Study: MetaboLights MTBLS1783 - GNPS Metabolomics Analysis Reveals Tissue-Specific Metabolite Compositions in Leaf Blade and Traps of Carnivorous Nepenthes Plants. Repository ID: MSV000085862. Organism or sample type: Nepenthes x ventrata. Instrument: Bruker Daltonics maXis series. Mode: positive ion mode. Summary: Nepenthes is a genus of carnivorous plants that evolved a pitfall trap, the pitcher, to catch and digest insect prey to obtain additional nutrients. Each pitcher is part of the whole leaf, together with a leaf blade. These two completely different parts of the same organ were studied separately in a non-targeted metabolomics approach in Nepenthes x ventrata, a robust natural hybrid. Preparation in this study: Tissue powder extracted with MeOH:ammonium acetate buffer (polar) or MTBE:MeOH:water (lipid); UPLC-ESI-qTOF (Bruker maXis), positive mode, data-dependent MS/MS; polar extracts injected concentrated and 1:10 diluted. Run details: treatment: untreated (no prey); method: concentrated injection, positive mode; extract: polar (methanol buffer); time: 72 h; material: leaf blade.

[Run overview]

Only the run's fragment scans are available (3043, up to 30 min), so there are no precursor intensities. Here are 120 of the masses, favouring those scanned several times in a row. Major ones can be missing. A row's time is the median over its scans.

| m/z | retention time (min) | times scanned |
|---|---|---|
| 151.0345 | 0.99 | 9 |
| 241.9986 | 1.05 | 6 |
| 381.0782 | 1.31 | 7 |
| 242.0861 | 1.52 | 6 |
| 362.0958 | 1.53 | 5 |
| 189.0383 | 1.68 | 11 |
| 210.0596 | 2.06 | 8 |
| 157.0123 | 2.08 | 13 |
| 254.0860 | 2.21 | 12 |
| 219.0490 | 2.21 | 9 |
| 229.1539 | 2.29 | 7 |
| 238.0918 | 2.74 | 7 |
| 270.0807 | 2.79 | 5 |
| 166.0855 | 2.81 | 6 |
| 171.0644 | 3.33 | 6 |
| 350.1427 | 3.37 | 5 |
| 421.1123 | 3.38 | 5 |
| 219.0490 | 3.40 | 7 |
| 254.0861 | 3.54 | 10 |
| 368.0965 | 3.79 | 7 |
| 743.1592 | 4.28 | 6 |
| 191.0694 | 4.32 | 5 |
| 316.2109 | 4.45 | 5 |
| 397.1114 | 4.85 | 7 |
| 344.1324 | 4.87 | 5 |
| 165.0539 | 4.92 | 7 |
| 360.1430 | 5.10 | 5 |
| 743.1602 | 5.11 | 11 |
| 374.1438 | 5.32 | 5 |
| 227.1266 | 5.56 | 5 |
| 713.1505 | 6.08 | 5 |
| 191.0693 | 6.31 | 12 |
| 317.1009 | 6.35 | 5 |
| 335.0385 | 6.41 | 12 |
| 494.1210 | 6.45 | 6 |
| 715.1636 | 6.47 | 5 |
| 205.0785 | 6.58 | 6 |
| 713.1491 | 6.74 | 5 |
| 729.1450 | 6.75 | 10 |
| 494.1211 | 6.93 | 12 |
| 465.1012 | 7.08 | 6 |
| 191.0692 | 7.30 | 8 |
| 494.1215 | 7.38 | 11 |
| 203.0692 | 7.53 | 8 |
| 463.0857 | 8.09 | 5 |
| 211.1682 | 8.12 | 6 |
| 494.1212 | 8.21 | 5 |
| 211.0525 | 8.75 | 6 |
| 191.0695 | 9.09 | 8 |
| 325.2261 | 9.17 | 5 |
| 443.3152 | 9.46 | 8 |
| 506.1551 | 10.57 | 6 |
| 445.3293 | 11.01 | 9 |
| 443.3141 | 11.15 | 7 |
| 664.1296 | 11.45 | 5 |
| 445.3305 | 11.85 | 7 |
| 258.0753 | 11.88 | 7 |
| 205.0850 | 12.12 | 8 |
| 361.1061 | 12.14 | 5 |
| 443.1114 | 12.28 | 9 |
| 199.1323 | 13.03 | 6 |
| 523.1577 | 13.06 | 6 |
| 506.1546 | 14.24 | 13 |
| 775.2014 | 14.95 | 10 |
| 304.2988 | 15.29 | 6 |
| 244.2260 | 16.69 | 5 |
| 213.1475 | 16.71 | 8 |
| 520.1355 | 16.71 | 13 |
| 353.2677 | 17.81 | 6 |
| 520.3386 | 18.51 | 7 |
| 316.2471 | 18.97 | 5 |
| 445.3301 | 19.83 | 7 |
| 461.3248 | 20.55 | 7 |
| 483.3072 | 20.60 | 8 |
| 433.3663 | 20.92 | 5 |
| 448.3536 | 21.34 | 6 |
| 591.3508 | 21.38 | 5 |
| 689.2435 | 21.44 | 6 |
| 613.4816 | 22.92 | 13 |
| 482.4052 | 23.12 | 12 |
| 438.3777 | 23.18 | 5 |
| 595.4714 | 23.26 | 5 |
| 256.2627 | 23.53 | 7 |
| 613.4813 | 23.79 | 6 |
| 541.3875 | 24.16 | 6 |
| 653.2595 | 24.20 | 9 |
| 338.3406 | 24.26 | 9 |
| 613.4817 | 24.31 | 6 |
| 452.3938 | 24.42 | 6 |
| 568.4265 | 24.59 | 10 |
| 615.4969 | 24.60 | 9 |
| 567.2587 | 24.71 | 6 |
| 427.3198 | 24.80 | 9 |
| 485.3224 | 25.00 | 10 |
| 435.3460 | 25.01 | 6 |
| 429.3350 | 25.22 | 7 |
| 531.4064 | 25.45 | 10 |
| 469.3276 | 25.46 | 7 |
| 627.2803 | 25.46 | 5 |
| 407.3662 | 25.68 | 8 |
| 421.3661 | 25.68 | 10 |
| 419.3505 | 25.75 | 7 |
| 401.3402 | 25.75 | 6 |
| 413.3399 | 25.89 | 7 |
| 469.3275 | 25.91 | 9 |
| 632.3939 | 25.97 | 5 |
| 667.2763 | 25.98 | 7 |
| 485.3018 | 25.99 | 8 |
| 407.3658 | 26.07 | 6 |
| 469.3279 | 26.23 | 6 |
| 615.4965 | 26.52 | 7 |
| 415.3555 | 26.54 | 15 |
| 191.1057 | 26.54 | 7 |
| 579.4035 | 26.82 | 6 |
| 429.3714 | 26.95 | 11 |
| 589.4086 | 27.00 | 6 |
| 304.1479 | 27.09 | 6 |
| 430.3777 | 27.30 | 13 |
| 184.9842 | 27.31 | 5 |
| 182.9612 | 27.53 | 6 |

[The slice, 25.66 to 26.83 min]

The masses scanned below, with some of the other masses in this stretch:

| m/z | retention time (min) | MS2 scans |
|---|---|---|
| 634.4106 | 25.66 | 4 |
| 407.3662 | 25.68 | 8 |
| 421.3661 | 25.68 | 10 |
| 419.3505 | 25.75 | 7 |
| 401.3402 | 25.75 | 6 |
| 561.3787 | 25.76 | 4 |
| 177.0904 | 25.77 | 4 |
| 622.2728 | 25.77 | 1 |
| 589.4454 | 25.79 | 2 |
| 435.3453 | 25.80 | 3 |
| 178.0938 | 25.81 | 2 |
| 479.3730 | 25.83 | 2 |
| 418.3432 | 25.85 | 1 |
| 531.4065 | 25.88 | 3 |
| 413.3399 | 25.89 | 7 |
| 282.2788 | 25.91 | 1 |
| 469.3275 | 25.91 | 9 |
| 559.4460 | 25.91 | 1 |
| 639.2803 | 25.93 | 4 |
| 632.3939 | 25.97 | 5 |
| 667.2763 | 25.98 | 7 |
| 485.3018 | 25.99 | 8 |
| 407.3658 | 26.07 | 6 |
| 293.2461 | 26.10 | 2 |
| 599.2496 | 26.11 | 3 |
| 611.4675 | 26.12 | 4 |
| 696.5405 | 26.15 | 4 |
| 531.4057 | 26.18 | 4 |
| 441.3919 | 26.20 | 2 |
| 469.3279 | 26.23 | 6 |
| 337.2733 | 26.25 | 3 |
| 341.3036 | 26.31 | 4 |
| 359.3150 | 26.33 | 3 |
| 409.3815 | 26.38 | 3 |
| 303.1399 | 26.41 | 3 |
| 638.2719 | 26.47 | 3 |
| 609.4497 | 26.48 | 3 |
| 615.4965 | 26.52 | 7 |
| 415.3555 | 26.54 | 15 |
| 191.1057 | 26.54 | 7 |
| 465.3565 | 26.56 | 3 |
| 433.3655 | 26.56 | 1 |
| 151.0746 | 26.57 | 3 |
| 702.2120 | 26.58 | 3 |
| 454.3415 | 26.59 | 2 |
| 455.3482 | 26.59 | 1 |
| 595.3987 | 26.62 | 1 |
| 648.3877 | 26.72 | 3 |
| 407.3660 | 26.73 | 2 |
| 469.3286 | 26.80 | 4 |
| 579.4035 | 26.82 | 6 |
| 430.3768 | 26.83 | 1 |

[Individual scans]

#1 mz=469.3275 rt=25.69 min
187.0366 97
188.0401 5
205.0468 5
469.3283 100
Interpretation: Best ion formula, uncertain: C28H46NaO4+. Another ion of the same compound would help confirm this.
Peak assignments:
187.0366: C9H8NaO3+
205.0468: C9H10NaO4+
469.3283: precursor

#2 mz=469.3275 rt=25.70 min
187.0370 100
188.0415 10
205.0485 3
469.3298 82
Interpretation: Composition C28H46NaO4+; not identified further. Another ion of the same compound would help confirm this.

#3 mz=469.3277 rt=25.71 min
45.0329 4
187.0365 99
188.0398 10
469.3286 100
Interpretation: Best ion formula, uncertain: C28H46NaO4+. Another ion of the same compound would help confirm this.
Peak assignments:
45.0329: C2H5O+
187.0365: C9H8NaO3+
469.3286: precursor

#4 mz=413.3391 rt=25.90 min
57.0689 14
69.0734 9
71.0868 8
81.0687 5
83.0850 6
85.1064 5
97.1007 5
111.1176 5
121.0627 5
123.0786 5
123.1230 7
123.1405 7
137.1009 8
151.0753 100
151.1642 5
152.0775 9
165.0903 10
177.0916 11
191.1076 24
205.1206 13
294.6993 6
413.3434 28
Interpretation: Best ion formula, uncertain: C28H45O2+. Class: Prenol lipids.
Peak assignments:
57.0689: C4H9+
81.0687: C6H9+
83.0850: C6H11+
97.1007: C7H13+
151.0753: C9H11O2+
165.0903: C10H13O2+
205.1206: C13H17O2+
413.3434: precursor
Candidates for C28H44O2 [M+H]+, with the chance of each:
CC(C)=CCCC(C)CCCC(C)=CCCC1(C)CCc2cc(O)c(C)c(C)c2O1: 0.33
CC(=CCCC1(C)CCc2c(C)c(O)cc(C)c2O1)CCC=C(C)CCCC(C)C: 0.11
other: 0.56

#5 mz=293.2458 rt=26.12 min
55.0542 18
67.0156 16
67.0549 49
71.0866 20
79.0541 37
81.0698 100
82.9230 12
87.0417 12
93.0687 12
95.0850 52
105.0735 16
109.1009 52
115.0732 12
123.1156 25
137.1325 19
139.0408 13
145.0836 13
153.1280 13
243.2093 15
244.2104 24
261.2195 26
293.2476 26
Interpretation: Composition C19H33O2+; not identified further.
Peak assignments:
55.0542: C4H7+
67.0549: C5H7+
79.0541: C6H7+
81.0698: C6H9+
93.0687: C7H9+
95.0850: C7H11+
109.1009: C8H13+
123.1156: C9H15+
137.1325: C10H17+
243.2093: C18H27+
261.2195: C18H29O+ (loss of CH4O)
293.2476: precursor

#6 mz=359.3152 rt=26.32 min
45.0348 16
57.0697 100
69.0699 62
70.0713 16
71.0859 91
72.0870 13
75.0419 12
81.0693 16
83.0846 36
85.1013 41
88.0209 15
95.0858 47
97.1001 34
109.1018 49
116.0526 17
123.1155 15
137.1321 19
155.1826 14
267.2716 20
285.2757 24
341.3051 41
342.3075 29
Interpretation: Tentative: MG 18:0 (C21H42O4, [M+H]+).
Peak assignments:
57.0697: C4H9+
69.0699: C5H9+
71.0859: C5H11+
81.0693: C6H9+
83.0846: C6H11+
85.1013: C6H13+
95.0858: C7H11+
97.1001: C7H13+
123.1155: C9H15+
137.1321: C10H17+
341.3051: C21H41O3+ (loss of H2O)

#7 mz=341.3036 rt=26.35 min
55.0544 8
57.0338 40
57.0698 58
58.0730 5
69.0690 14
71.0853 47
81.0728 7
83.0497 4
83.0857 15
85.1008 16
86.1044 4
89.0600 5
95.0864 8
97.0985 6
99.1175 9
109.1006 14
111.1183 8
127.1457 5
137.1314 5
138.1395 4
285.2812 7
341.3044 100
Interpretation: Elutes with scan 6, and together they fit one molecule, C21H42O4, as [M+H]+ there and [M+H-H2O]+ here. The ion is then C21H41O3+.
Peak assignments:
55.0544: C4H7+
57.0338: C3H5O+
57.0698: C4H9+
69.0690: C5H9+
71.0853: C5H11+
83.0497: C5H7O+
83.0857: C6H11+
85.1008: C6H13+
109.1006: C8H13+
137.1314: C10H17+
341.3044: precursor

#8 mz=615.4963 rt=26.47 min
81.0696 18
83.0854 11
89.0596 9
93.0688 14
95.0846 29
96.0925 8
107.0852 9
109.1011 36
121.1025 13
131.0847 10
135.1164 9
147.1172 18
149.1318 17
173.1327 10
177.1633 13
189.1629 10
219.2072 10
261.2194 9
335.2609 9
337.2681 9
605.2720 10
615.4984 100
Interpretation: Best ion formula, uncertain: C39H67O5+.
Peak assignments:
81.0696: C6H9+
83.0854: C6H11+
93.0688: C7H9+
95.0846: C7H11+
107.0852: C8H11+
109.1011: C8H13+
131.0847: C10H11+
135.1164: C10H15+
149.1318: C11H17+
173.1327: C13H17+
177.1633: C13H21+
189.1629: C14H21+
261.2194: C18H29O+
615.4984: precursor

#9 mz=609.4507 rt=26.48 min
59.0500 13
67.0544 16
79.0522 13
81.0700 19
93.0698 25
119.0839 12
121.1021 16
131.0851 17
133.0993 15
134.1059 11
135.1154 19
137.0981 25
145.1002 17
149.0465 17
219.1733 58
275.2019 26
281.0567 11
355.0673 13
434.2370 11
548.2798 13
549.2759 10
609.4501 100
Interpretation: Best ion formula, uncertain: C39H61O5+. This scan alone may not settle the call.

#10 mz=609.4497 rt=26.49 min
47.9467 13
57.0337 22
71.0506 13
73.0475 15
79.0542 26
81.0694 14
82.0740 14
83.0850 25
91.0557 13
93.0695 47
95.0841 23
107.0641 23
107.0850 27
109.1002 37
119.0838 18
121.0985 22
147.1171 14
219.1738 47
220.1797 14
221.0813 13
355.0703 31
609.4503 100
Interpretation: Best ion formula, uncertain: C39H61O5+.

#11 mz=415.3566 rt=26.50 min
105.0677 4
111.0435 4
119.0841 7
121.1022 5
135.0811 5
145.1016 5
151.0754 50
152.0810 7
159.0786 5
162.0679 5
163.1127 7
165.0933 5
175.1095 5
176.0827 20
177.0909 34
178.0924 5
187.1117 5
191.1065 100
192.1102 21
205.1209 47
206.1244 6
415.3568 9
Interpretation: Best ion formula, uncertain: C28H47O2+.
Peak assignments:
119.0841: C9H11+
151.0754: C9H11O2+
176.0827: C11H12O2+•
177.0909: C11H13O2+
187.1117: C13H15O+
191.1065: C12H15O2+
205.1209: C13H17O2+
415.3568: precursor
Candidates for C28H46O2 [M+H]+, with the chance of each:
CC(=CCC1=CC(=O)C(C)=C(C)C1=O)CCCC(C)CCCC(C)CCCC(C)C: 0.15
CC(C)=CCCC(C)CCCC(C)CCCC1(C)CCc2cc(O)c(C)c(C)c2O1: 0.08
other: 0.77

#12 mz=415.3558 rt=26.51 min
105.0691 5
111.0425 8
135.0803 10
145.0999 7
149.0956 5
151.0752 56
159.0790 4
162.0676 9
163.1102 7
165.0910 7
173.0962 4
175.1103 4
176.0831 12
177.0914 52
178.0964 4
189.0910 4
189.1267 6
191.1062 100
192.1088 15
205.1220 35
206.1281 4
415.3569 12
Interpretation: Best ion formula, uncertain: C28H47O2+.
Peak assignments:
105.0691: C8H9+
135.0803: C9H11O+
145.0999: C11H13+
149.0956: C10H13O+
151.0752: C9H11O2+
163.1102: C11H15O+
165.0910: C10H13O2+
175.1103: C12H15O+
176.0831: C11H12O2+•
189.1267: C13H17O+
191.1062: C12H15O2+
205.1220: C13H17O2+
415.3569: precursor
Candidates for C28H46O2 [M+H]+, with the chance of each:
CC(=CCC1=CC(=O)C(C)=C(C)C1=O)CCCC(C)CCCC(C)CCCC(C)C: 0.16
CC(C)=CCCC(C)CCCC(C)CCCC1(C)CCc2cc(O)c(C)c(C)c2O1: 0.08
other: 0.76

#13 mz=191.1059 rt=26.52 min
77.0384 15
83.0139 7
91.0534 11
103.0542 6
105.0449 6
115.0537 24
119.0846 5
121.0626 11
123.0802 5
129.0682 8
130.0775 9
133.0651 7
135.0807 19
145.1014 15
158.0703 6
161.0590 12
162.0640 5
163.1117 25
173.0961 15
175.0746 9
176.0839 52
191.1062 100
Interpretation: Composition C12H15O2+; not identified further.
Peak assignments:
77.0384: C6H5+
91.0534: C7H7+
103.0542: C8H7+ (loss of C4H8O2)
115.0537: C9H7+ (loss of C3H8O2)
119.0846: C9H11+ (loss of C3H4O2)
123.0802: C8H11O+ (loss of C4H4O)
130.0775: C10H10+•
133.0651: C9H9O+ (loss of C3H6O)
135.0807: C9H11O+ (loss of C3H4O)
145.1014: C11H13+ (loss of CH2O2)
161.0590: C10H9O2+ (loss of C2H6)
163.1117: C11H15O+ (loss of CO)
173.0961: C12H13O+ (loss of H2O)
175.0746: C11H11O2+ (loss of CH4)
191.1062: precursor

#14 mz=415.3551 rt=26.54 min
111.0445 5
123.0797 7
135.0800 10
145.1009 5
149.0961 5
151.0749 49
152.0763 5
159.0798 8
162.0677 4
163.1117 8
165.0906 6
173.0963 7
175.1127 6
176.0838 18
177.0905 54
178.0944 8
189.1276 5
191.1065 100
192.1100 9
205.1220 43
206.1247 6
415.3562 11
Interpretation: Best ion formula, uncertain: C28H47O2+.
Peak assignments:
111.0445: C6H7O2+
123.0797: C8H11O+
135.0800: C9H11O+
145.1009: C11H13+
149.0961: C10H13O+
151.0749: C9H11O2+
159.0798: C11H11O+
163.1117: C11H15O+
165.0906: C10H13O2+
173.0963: C12H13O+
177.0905: C11H13O2+
189.1276: C13H17O+
191.1065: C12H15O2+
205.1220: C13H17O2+
415.3562: precursor
Candidates for C28H46O2 [M+H]+, with the chance of each:
CC(=CCC1=CC(=O)C(C)=C(C)C1=O)CCCC(C)CCCC(C)CCCC(C)C: 0.16
CC(C)=CCCC(C)CCCC(C)CCCC1(C)CCc2cc(O)c(C)c(C)c2O1: 0.08
other: 0.76

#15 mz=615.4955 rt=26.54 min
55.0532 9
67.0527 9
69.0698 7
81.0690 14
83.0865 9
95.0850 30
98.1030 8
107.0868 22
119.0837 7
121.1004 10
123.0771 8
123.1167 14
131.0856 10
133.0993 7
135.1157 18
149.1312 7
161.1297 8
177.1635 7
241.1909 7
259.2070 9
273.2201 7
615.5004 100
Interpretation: Low-mass fragments fit 149.1312 C11H17+, 135.1157 C10H15+, 131.0856 C10H11+, 123.1167 C9H15+, 121.1004 C9H13+, 95.0850 C7H11+, 81.0690 C6H9+, 69.0698 C5H9+.

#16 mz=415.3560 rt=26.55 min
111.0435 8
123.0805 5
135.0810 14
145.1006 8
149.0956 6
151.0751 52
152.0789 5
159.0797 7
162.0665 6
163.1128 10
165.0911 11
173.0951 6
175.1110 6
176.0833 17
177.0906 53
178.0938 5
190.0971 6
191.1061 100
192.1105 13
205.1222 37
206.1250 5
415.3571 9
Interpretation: Best ion formula, uncertain: C28H47O2+.
Peak assignments:
111.0435: C6H7O2+
123.0805: C8H11O+
145.1006: C11H13+
149.0956: C10H13O+
151.0751: C9H11O2+
159.0797: C11H11O+
165.0911: C10H13O2+
173.0951: C12H13O+
175.1110: C12H15O+
176.0833: C11H12O2+•
177.0906: C11H13O2+
191.1061: C12H15O2+
205.1222: C13H17O2+
415.3571: precursor
Candidates for C28H46O2 [M+H]+, with the chance of each:
CC(=CCC1=CC(=O)C(C)=C(C)C1=O)CCCC(C)CCCC(C)CCCC(C)C: 0.16
CC(C)=CCCC(C)CCCC(C)CCCC1(C)CCc2cc(O)c(C)c(C)c2O1: 0.08
other: 0.76

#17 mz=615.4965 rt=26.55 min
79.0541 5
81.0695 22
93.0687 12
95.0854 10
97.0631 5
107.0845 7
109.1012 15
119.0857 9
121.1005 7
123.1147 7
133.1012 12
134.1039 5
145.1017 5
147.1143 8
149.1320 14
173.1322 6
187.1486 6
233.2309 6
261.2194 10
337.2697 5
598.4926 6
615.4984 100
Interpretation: Best ion formula, uncertain: C39H67O5+.
Peak assignments:
79.0541: C6H7+
81.0695: C6H9+
93.0687: C7H9+
95.0854: C7H11+
107.0845: C8H11+
109.1012: C8H13+
119.0857: C9H11+
121.1005: C9H13+
133.1012: C10H13+
149.1320: C11H17+
173.1322: C13H17+
261.2194: C18H29O+
598.4926: C39H66O4+•
615.4984: precursor

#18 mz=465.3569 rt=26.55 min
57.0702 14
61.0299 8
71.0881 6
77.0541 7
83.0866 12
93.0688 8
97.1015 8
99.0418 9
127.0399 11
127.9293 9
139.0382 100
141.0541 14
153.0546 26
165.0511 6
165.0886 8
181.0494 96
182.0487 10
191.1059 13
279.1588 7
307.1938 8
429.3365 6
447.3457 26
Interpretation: C28H49O5+; most likely C28H48O5 as [M+H]+. No structure assigned.
Peak assignments:
57.0702: C4H9+
93.0688: C7H9+
97.1015: C7H13+
139.0382: C7H7O3+
141.0541: C7H9O3+
153.0546: C8H9O3+
181.0494: C9H9O4+
191.1059: C12H15O2+
279.1588: C16H23O4+
429.3365: C28H45O3+ (loss of 2 H2O)
447.3457: C28H47O4+ (loss of H2O)

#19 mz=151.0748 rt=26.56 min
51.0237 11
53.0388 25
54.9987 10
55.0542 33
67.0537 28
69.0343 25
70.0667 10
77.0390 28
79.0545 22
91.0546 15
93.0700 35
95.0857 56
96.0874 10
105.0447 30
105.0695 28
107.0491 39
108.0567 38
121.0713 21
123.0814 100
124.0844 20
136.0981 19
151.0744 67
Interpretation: Neutral losses: CH2O2 to 105.0695, C2H4O2 to 91.0546. Low-mass fragments fit 107.0491 C7H7O+, 105.0695 C8H9+, 105.0447 C6H5N2+, 95.0857 C7H11+, 93.0700 C7H9+, 91.0546 C7H7+, 79.0545 C6H7+, 77.0390 C6H5+, 67.0537 C5H7+, 55.0542 C4H7+, 53.0388 C4H5+. Often a marker: 91.0546 (benzyl or tropylium); isomers are possible.

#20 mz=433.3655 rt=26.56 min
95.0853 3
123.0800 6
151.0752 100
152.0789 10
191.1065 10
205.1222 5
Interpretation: C28H49O3+; most likely C28H48O3 as [M+H]+. No structure assigned.
Peak assignments:
123.0800: C8H11O+
151.0752: C9H11O2+
191.1065: C12H15O2+
205.1222: C13H17O2+

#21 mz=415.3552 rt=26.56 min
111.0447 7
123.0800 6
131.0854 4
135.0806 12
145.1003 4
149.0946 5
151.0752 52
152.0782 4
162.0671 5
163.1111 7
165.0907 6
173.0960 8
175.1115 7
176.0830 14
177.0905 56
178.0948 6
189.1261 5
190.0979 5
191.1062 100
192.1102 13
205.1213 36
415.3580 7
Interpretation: Elutes with scan 20, and together they fit one molecule, C28H48O3, as [M+H]+ there and [M+H-H2O]+ here. So this ion is probably C28H47O2+.
Peak assignments:
123.0800: C8H11O+
135.0806: C9H11O+
145.1003: C11H13+
149.0946: C10H13O+
151.0752: C9H11O2+
163.1111: C11H15O+
165.0907: C10H13O2+
173.0960: C12H13O+
175.1115: C12H15O+
176.0830: C11H12O2+•
177.0905: C11H13O2+
189.1261: C13H17O+
191.1062: C12H15O2+
205.1213: C13H17O2+
415.3580: precursor
Candidates for C28H46O2 [M+H]+, with the chance of each:
CC(=CCC1=CC(=O)C(C)=C(C)C1=O)CCCC(C)CCCC(C)CCCC(C)C: 0.16
CC(C)=CCCC(C)CCCC(C)CCCC1(C)CCc2cc(O)c(C)c(C)c2O1: 0.08
other: 0.76

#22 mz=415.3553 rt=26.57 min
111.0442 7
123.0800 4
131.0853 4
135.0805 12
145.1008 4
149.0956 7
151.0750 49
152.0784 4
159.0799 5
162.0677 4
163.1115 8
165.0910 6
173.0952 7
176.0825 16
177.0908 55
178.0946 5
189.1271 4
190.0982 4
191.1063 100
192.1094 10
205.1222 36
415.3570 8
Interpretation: Comes out with scan 20, and the two masses fit one molecule, C28H48O3, as [M+H]+ there and [M+H-H2O]+ here. The ion is then C28H47O2+.
Peak assignments:
111.0442: C6H7O2+
135.0805: C9H11O+
145.1008: C11H13+
149.0956: C10H13O+
151.0750: C9H11O2+
159.0799: C11H11O+
163.1115: C11H15O+
165.0910: C10H13O2+
173.0952: C12H13O+
176.0825: C11H12O2+•
177.0908: C11H13O2+
189.1271: C13H17O+
191.1063: C12H15O2+
205.1222: C13H17O2+
415.3570: precursor
Candidates for C28H46O2 [M+H]+, with the chance of each:
CC(=CCC1=CC(=O)C(C)=C(C)C1=O)CCCC(C)CCCC(C)CCCC(C)C: 0.16
CC(C)=CCCC(C)CCCC(C)CCCC1(C)CCc2cc(O)c(C)c(C)c2O1: 0.08
other: 0.76

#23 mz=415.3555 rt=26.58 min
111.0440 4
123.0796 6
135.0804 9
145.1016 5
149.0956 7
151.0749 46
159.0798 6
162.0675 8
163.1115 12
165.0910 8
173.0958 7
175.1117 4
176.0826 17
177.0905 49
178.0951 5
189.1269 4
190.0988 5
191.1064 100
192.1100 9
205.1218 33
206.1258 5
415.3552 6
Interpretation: Appears at about the same time as scan 20, and the two masses fit one molecule, C28H48O3, as [M+H]+ there and [M+H-H2O]+ here. That would make the ion C28H47O2+.
Peak assignments:
111.0440: C6H7O2+
123.0796: C8H11O+
135.0804: C9H11O+
149.0956: C10H13O+
151.0749: C9H11O2+
159.0798: C11H11O+
163.1115: C11H15O+
165.0910: C10H13O2+
173.0958: C12H13O+
176.0826: C11H12O2+•
177.0905: C11H13O2+
189.1269: C13H17O+
191.1064: C12H15O2+
205.1218: C13H17O2+
415.3552: precursor
Candidates for C28H46O2 [M+H]+, with the chance of each:
CC(=CCC1=CC(=O)C(C)=C(C)C1=O)CCCC(C)CCCC(C)CCCC(C)C: 0.16
CC(C)=CCCC(C)CCCC(C)CCCC1(C)CCc2cc(O)c(C)c(C)c2O1: 0.08
other: 0.76

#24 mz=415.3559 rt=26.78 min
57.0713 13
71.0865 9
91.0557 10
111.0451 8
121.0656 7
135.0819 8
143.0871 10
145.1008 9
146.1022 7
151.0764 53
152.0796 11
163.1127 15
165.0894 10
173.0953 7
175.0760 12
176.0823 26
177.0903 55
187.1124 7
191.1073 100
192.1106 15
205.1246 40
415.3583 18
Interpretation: This mass peaks at the same time as that of scan 20, and the two masses fit one molecule, C28H48O3, as [M+H]+ there and [M+H-H2O]+ here. So this ion is probably C28H47O2+.

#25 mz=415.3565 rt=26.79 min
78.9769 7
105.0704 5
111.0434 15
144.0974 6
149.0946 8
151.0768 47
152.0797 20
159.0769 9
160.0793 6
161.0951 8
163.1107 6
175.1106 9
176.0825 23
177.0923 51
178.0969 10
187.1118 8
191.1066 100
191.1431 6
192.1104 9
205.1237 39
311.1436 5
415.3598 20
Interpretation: This mass peaks at the same time as that of scan 20, and together they fit one molecule, C28H48O3, as [M+H]+ there and [M+H-H2O]+ here. The ion is then C28H47O2+.

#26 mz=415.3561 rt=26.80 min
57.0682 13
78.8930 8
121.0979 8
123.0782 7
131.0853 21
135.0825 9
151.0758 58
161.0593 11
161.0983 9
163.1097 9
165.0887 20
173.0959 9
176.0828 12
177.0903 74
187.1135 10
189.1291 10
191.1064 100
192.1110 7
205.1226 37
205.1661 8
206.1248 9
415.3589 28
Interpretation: This mass peaks at the same time as that of scan 20, and the two masses fit one molecule, C28H48O3, as [M+H]+ there and [M+H-H2O]+ here. That would make the ion C28H47O2+.
Peak assignments:
131.0853: C10H11+
161.0593: C10H9O2+
173.0959: C12H13O+
176.0828: C11H12O2+•
177.0903: C11H13O2+
191.1064: C12H15O2+
415.3589: precursor
Candidates for C28H46O2 [M+H]+, with the chance of each:
CC(C)=CCCC(C)CCCC(C)CCCC1(C)CCc2cc(O)c(C)c(C)c2O1: 0.05
dehydro-gamma-tocopherol, Cc1c(O)cc2c(c1C)OC(C)(CCCC(C)CCCC(C)CCCC(C)C)C=C2: 0.05
CC(=CCCC1(C)CCc2cc(O)c(C)c(C)c2O1)CCCC(C)CCCC(C)C: 0.05
CC(=CCCC(C)CCCC1(C)CCc2cc(O)c(C)c(C)c2O1)CCCC(C)C: 0.03
CC(C)=CCCC(C)CCCC(C)CCCC1(C)CCc2c(C)c(O)cc(C)c2O1: 0.03
other: 0.79

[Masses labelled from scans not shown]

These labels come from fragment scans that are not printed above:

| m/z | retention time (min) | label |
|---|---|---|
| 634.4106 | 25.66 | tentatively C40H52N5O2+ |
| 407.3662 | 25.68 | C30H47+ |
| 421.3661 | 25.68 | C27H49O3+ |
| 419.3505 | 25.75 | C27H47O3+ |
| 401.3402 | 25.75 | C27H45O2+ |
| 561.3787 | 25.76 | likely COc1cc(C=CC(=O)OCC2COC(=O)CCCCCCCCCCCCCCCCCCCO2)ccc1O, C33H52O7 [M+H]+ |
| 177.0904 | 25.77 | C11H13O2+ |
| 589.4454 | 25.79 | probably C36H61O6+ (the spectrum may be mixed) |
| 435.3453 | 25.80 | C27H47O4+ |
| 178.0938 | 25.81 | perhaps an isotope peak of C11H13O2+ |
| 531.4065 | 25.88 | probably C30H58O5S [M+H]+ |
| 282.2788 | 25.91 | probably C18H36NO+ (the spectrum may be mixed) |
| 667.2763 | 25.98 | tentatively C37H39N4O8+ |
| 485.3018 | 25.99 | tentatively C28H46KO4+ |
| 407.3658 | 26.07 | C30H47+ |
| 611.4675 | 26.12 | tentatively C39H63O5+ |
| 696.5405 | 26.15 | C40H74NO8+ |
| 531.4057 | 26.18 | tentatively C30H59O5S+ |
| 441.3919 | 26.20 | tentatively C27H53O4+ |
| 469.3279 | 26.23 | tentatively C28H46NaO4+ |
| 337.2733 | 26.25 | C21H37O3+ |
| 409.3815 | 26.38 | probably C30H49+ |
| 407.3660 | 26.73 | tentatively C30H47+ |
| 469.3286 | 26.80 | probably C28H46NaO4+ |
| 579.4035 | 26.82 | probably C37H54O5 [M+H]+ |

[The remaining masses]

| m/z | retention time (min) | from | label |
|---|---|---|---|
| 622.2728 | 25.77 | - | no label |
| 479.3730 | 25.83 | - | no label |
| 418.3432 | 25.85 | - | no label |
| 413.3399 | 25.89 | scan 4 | tentatively C28H45O2+ |
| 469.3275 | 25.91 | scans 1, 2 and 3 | tentatively C28H46NaO4+ |
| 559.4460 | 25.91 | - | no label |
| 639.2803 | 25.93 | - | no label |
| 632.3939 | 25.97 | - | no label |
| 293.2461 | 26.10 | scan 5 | C19H33O2+ |
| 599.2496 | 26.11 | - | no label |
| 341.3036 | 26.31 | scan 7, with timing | probably [M+H-H2O]+ of the molecule that gives 359.3150 (tentatively MG 18:0 or an isomer) |
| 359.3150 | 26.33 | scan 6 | tentatively MG 18:0 or an isomer, C21H42O4 [M+H]+ |
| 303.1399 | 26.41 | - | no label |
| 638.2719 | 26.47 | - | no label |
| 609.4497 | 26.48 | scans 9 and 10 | tentatively C39H61O5+ |
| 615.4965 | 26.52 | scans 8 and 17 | tentatively C39H67O5+ |
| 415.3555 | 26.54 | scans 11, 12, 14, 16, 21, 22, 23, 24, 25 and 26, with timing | probably [M+H-H2O]+ of the molecule that gives 433.3655 (C28H48O3) |
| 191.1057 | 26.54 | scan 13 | C12H15O2+ |
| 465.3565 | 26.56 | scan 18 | probably C28H48O5 [M+H]+ |
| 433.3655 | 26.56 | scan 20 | probably C28H48O3 [M+H]+ |
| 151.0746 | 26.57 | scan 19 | no label |
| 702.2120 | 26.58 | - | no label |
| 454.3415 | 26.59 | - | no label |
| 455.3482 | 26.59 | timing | probably [M+Na]+ of the molecule that gives 433.3655 (C28H48O3) |
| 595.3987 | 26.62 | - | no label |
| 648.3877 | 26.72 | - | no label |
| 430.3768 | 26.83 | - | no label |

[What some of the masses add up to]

- At 26.33 min, 2 masses probably come from one molecule, tentatively MG 18:0 or an isomer (C21H42O4): 359.3150 [M+H]+ and 341.3036 [M+H-H2O]+.
- At 26.56 min, 3 masses probably come from one molecule, C28H48O3: 433.3655 [M+H]+, 455.3482 [M+Na]+ and 415.3555 [M+H-H2O]+.